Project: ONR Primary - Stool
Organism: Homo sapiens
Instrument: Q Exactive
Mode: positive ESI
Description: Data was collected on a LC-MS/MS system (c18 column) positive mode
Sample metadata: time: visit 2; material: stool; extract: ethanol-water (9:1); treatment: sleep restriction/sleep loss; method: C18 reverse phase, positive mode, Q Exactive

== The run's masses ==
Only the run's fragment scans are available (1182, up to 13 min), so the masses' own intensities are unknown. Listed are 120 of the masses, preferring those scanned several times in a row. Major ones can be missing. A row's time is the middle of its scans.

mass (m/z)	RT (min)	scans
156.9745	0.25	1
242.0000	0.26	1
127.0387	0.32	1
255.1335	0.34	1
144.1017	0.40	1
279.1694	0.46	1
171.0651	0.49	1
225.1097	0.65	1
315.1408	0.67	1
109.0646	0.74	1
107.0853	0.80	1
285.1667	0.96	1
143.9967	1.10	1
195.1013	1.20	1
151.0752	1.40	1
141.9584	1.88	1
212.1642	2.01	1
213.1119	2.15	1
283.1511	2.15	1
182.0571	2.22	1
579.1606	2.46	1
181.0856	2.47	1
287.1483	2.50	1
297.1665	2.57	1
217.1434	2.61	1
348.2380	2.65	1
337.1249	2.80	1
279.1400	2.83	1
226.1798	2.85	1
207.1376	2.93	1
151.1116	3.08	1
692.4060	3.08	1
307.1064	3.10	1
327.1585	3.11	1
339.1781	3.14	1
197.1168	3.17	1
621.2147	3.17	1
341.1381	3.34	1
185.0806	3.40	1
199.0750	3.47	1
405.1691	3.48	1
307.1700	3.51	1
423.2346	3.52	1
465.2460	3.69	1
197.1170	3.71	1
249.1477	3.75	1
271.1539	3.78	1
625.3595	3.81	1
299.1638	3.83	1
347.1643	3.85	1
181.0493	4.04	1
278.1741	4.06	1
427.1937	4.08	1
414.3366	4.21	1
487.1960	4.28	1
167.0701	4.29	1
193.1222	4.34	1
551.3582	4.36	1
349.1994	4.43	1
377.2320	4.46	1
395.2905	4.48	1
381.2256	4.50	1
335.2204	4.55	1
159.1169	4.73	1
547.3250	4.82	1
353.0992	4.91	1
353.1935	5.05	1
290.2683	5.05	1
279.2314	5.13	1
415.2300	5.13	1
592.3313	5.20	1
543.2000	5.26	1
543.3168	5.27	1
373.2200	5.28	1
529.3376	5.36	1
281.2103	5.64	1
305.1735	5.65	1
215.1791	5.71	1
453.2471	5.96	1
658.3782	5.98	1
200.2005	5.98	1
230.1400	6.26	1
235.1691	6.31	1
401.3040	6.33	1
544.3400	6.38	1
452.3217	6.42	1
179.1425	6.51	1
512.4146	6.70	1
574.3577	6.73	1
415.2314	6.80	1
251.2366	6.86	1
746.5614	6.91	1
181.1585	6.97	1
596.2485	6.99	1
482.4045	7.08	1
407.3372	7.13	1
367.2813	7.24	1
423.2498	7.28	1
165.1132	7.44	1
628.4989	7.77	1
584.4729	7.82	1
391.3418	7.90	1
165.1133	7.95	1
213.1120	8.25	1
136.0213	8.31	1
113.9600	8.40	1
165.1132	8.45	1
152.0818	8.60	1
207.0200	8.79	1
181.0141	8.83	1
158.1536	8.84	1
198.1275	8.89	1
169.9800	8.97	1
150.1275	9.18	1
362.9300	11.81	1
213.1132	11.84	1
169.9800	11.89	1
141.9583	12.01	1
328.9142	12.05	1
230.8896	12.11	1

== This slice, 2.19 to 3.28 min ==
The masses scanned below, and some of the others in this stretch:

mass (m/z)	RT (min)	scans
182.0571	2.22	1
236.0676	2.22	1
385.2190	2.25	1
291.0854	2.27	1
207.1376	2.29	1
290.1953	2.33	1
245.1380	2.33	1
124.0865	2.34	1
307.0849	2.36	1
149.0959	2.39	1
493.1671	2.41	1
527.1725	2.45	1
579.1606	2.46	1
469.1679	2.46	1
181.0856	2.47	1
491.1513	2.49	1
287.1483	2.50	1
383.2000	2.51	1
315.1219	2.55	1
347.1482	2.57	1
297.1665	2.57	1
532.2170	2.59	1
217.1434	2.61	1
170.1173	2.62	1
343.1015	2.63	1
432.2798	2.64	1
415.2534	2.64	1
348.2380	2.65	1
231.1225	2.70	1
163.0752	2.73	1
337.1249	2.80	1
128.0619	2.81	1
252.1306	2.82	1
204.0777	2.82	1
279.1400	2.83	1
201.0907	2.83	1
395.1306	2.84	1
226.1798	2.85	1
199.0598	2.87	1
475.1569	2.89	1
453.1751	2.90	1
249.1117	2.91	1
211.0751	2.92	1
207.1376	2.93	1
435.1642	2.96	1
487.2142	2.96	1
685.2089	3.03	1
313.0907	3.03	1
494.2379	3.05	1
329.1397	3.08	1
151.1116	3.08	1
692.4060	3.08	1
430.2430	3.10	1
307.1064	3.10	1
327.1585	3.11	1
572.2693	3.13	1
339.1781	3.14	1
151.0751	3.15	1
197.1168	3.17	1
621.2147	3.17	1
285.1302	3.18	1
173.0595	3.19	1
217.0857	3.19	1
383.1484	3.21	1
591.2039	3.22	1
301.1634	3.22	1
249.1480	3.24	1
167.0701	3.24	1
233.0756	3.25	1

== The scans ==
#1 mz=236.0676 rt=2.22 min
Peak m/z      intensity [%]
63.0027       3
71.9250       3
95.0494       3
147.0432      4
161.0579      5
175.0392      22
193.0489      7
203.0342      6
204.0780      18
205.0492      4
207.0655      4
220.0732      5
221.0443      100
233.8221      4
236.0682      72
Ion formula probably C13H11NNaO2+. Another ion of the same compound would help confirm this. Estimated probability 0.63.

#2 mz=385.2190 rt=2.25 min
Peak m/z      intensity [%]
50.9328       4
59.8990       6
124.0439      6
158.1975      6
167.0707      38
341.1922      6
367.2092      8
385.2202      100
Ranked ion formulas (unconfirmed): C18H34NaO7+, score 0.74. If right, neutral C18H34O7, [M+Na]+. Neutral losses: H2O to 367.2092. Fragments with one fitting formula: 167.0707 C9H11O3+.

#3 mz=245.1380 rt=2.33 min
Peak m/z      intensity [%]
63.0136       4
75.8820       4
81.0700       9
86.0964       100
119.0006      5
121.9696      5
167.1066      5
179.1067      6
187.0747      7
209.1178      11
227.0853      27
Neutral losses: 2 H2O to 209.1178. Fragments with one fitting formula: 86.0964 C5H12N+, 81.0700 C6H9+. Commonly read as 86.0964 (leucine or isoleucine immonium), though other structures fit.

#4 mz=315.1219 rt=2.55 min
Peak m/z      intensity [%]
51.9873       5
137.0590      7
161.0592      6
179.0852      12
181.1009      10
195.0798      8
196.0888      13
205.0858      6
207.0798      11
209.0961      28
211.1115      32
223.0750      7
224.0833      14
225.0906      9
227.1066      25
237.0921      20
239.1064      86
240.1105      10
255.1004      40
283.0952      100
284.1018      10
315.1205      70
Neutral losses: CH4O to 283.0952, C2H4O2 to 255.1004.

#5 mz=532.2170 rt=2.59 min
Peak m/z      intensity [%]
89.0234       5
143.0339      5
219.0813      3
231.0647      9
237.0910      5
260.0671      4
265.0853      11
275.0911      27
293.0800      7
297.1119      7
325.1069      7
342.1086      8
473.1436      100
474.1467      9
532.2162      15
Ranked ion formulas (unconfirmed): C27H34NO10+, score 0.84. Neutral losses: C3H9N to 473.1436.

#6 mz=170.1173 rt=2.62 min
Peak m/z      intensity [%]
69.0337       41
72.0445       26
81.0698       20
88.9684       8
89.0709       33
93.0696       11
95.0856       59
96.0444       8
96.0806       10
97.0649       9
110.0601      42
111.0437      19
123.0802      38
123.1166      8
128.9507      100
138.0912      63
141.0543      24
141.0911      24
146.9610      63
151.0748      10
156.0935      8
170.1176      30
Ion formula probably C9H16NO2+. Estimated probability 0.83.

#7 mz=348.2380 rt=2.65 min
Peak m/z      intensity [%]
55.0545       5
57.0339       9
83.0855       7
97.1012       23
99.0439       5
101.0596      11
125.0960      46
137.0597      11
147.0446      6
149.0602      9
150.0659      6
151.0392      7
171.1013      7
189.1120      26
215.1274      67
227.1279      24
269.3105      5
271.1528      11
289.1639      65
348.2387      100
Ion formula probably C17H34NO6+. Another ion of the same compound would help confirm this. Estimated probability 0.52.

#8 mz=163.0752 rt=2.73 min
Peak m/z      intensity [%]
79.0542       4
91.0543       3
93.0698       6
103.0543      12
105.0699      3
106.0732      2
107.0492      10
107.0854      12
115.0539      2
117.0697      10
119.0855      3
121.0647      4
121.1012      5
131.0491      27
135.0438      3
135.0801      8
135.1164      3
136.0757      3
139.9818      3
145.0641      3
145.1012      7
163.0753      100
Ion formula C10H11O2+; adduct and structure open. Estimated probability 1.00.

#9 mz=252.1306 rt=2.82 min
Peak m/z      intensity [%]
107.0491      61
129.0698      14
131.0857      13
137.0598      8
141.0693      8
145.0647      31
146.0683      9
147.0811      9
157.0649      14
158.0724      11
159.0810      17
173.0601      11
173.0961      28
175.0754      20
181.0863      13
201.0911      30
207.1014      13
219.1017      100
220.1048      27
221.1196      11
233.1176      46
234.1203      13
No confident match or formula.

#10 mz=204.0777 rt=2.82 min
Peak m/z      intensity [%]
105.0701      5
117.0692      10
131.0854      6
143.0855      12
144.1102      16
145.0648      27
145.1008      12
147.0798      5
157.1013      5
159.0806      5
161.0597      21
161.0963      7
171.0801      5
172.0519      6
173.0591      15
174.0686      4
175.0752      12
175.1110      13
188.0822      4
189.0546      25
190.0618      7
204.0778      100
Ranked ion formulas (unconfirmed): C8H15NO3P+, score 0.12. Neutral losses: CH2O to 174.0686, CH4O to 172.0519. Fragments with one fitting formula: 143.0855 C11H11+, 131.0854 C10H11+, 105.0701 C8H9+.

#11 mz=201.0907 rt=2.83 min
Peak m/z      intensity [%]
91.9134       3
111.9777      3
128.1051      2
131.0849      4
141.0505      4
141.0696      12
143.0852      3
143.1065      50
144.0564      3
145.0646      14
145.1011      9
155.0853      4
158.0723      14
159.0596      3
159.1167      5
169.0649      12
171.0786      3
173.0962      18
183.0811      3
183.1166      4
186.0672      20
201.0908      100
Ion formula C13H13O2+; adduct and structure open. Estimated probability 0.99.

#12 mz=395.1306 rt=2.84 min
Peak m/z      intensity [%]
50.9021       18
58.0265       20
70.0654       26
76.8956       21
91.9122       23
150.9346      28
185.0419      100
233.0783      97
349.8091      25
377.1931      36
Neutral losses: C6H10O5 to 233.0783. Fragments with one fitting formula: 70.0654 C4H8N+. Commonly read as 70.0654 (proline immonium), though other structures fit.

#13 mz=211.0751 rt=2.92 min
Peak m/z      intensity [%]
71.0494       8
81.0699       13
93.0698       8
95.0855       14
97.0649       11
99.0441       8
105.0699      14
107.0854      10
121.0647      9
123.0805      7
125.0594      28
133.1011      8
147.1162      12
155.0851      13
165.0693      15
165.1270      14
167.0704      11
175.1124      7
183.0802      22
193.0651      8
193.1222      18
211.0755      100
Ion formula probably C14H11O2+.

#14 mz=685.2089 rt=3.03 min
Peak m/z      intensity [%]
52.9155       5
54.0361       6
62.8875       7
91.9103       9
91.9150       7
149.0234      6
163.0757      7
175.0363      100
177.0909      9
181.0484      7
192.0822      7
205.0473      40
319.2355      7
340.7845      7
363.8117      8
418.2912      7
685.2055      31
Ion C32H38NaO15+, likely [M+Na]+ of C32H38O15; structure open. A better scan would help confirm this. Estimated probability 0.72.

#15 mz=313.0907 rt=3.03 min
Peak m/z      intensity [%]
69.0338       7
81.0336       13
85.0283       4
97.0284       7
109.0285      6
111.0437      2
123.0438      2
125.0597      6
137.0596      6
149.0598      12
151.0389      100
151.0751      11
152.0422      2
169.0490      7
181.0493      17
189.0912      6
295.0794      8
Ion formula C14H17O8+; adduct and structure open. A better scan would help confirm this. Estimated probability 0.93.

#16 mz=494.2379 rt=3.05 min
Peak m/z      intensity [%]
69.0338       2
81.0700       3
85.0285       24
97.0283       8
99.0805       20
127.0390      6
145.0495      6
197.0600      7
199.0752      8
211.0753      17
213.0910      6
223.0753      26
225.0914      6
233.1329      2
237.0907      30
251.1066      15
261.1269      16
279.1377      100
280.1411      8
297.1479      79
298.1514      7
Ion C25H36NO9+, likely [M+NH4]+ of C25H32O9; structure open. Estimated probability 0.98.

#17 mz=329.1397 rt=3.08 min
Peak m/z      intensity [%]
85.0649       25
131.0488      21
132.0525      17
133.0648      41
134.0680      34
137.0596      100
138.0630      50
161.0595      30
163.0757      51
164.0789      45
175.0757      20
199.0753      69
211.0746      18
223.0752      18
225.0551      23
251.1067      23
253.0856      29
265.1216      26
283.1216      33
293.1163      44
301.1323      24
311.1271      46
Fragments with one fitting formula: 85.0649 C5H9O+.

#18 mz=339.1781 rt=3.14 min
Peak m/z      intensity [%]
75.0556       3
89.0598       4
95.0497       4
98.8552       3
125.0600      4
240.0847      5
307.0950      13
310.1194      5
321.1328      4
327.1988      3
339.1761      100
Fragments with one fitting formula: 125.0600 C7H9O2+, 89.0598 C4H9O2+, 75.0556 C2H7N2O+. Commonly read as 89.0598 (polyethylene glycol unit), though other structures fit.

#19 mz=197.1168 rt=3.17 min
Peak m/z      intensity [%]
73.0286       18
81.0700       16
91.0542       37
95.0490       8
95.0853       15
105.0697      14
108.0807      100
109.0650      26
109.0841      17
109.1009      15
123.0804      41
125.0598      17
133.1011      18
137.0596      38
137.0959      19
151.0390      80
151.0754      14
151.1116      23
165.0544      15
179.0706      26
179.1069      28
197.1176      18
Ion formula C11H17O3+; adduct and structure open. Estimated probability 0.99.

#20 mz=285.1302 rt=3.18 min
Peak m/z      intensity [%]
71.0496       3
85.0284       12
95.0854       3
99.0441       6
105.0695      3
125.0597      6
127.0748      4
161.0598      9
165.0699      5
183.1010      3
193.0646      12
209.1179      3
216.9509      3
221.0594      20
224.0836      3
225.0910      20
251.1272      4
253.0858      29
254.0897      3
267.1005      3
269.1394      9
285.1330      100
Fragments with one fitting formula: 105.0695 C8H9+, 99.0441 C5H7O2+, 95.0854 C7H11+, 85.0284 C4H5O2+, 71.0496 C4H7O+.

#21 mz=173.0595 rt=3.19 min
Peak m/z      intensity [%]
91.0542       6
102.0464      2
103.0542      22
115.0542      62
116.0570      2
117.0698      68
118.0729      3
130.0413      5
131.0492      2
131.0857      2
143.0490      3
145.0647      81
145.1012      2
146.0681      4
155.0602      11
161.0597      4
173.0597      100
Ion formula C11H9O2+; adduct and structure open. Estimated probability 1.00.

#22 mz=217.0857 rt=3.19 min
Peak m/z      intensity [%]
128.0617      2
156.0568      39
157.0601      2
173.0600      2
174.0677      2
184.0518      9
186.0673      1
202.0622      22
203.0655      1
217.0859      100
Ion formula C13H13O3+; adduct and structure open. Estimated probability 1.00.

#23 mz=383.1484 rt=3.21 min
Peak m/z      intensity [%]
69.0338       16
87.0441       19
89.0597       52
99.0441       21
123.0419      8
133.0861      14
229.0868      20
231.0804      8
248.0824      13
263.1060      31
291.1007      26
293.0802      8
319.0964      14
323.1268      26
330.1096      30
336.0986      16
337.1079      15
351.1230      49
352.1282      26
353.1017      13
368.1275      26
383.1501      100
Ion formula C22H23O6+; adduct and structure open. Estimated probability 1.00.

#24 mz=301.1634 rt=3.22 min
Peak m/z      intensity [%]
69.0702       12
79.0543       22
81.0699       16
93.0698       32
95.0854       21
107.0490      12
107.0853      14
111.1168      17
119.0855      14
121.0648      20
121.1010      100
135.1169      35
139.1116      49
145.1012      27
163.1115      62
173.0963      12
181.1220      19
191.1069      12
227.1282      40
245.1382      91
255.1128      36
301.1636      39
Ion formula C15H25O6+; adduct and structure open. Estimated probability 0.99.

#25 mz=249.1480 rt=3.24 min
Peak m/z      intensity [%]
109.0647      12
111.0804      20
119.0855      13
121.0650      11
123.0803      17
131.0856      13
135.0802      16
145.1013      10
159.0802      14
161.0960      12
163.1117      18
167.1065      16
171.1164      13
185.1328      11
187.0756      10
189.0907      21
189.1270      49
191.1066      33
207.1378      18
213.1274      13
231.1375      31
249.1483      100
Ion formula C15H21O3+; adduct and structure open. Estimated probability 1.00.

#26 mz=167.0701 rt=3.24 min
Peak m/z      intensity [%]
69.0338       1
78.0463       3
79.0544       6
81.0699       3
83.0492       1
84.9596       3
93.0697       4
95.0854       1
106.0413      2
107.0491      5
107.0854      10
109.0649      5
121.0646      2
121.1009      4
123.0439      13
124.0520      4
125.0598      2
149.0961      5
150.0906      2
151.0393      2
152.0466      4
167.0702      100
Ion formula C9H11O3+; adduct and structure open. Estimated probability 1.00.

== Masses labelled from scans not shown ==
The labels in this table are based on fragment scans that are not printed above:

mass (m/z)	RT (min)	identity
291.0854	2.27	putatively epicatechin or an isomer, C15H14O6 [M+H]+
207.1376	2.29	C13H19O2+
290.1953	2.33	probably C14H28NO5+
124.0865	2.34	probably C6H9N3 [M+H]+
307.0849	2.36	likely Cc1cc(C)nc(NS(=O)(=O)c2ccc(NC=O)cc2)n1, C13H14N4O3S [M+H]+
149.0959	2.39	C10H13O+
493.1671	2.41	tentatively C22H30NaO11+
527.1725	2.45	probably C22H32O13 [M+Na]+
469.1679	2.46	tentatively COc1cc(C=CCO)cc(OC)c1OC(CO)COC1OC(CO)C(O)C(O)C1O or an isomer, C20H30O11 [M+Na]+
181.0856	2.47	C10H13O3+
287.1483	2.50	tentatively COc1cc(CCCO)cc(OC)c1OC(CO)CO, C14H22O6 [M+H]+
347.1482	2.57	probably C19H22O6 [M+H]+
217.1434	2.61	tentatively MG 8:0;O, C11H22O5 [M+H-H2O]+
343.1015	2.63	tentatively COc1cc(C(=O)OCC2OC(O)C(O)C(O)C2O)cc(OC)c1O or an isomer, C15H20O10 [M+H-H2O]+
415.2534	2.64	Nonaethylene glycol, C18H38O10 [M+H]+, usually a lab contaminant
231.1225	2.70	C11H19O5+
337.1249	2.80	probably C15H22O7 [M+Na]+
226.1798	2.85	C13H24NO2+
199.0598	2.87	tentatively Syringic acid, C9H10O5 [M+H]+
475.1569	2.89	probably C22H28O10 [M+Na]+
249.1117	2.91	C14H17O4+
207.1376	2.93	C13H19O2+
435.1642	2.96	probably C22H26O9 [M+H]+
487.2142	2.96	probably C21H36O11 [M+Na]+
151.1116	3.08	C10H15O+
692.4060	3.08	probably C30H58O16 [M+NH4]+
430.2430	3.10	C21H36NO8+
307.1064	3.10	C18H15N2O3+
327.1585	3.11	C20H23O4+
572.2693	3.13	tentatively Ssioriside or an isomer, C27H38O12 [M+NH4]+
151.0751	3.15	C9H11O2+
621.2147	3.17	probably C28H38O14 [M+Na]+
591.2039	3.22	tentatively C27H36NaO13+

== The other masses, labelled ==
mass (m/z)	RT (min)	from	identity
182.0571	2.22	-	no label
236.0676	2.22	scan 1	tentatively C13H11NNaO2+
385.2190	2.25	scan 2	no label
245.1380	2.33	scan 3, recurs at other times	no label (perhaps background, or a peak's tail)
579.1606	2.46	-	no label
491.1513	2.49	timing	probably [M+2Na-H]+ of the molecule that gives 469.1679 (C20H30O11)
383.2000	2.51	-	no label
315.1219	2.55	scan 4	no label
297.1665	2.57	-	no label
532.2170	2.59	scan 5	no label
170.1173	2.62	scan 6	tentatively C9H16NO2+
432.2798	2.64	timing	probably [M+NH4]+ of the molecule that gives 415.2534 (Nonaethylene glycol), usually a lab contaminant
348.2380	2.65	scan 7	tentatively C17H34NO6+
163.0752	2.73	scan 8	C10H11O2+
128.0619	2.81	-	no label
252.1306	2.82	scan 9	no label
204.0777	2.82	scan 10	no label
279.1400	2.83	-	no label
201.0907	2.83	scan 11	C13H13O2+
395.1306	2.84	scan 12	no label
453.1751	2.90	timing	probably [M+H]+ of the molecule that gives 475.1569 (C22H28O10)
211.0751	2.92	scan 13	tentatively C14H11O2+
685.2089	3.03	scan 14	probably C32H38O15 [M+Na]+
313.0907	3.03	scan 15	probably C14H17O8+
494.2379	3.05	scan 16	probably C25H32O9 [M+NH4]+
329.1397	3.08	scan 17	no label
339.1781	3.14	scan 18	no label
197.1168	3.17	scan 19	C11H17O3+
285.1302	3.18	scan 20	no label
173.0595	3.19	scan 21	C11H9O2+
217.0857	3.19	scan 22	C13H13O3+
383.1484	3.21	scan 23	C22H23O6+
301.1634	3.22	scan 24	C15H25O6+
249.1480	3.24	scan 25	C15H21O3+
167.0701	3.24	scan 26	C9H11O3+
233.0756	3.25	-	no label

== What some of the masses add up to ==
- At 2.46 min, 2 masses probably come from one molecule, tentatively COc1cc(C=CCO)cc(OC)c1OC(CO)COC1OC(CO)C(O)C(O)C1O or an isomer (C20H30O11): 469.1679 [M+Na]+ and 491.1513 [M+2Na-H]+.
- At 2.64 min, 2 masses probably come from one molecule, Nonaethylene glycol (C18H38O10), usually a lab contaminant: 415.2534 [M+H]+ and 432.2798 [M+NH4]+.
- At 2.89 min, 2 masses probably come from one molecule, C22H28O10: 475.1569 [M+Na]+ and 453.1751 [M+H]+.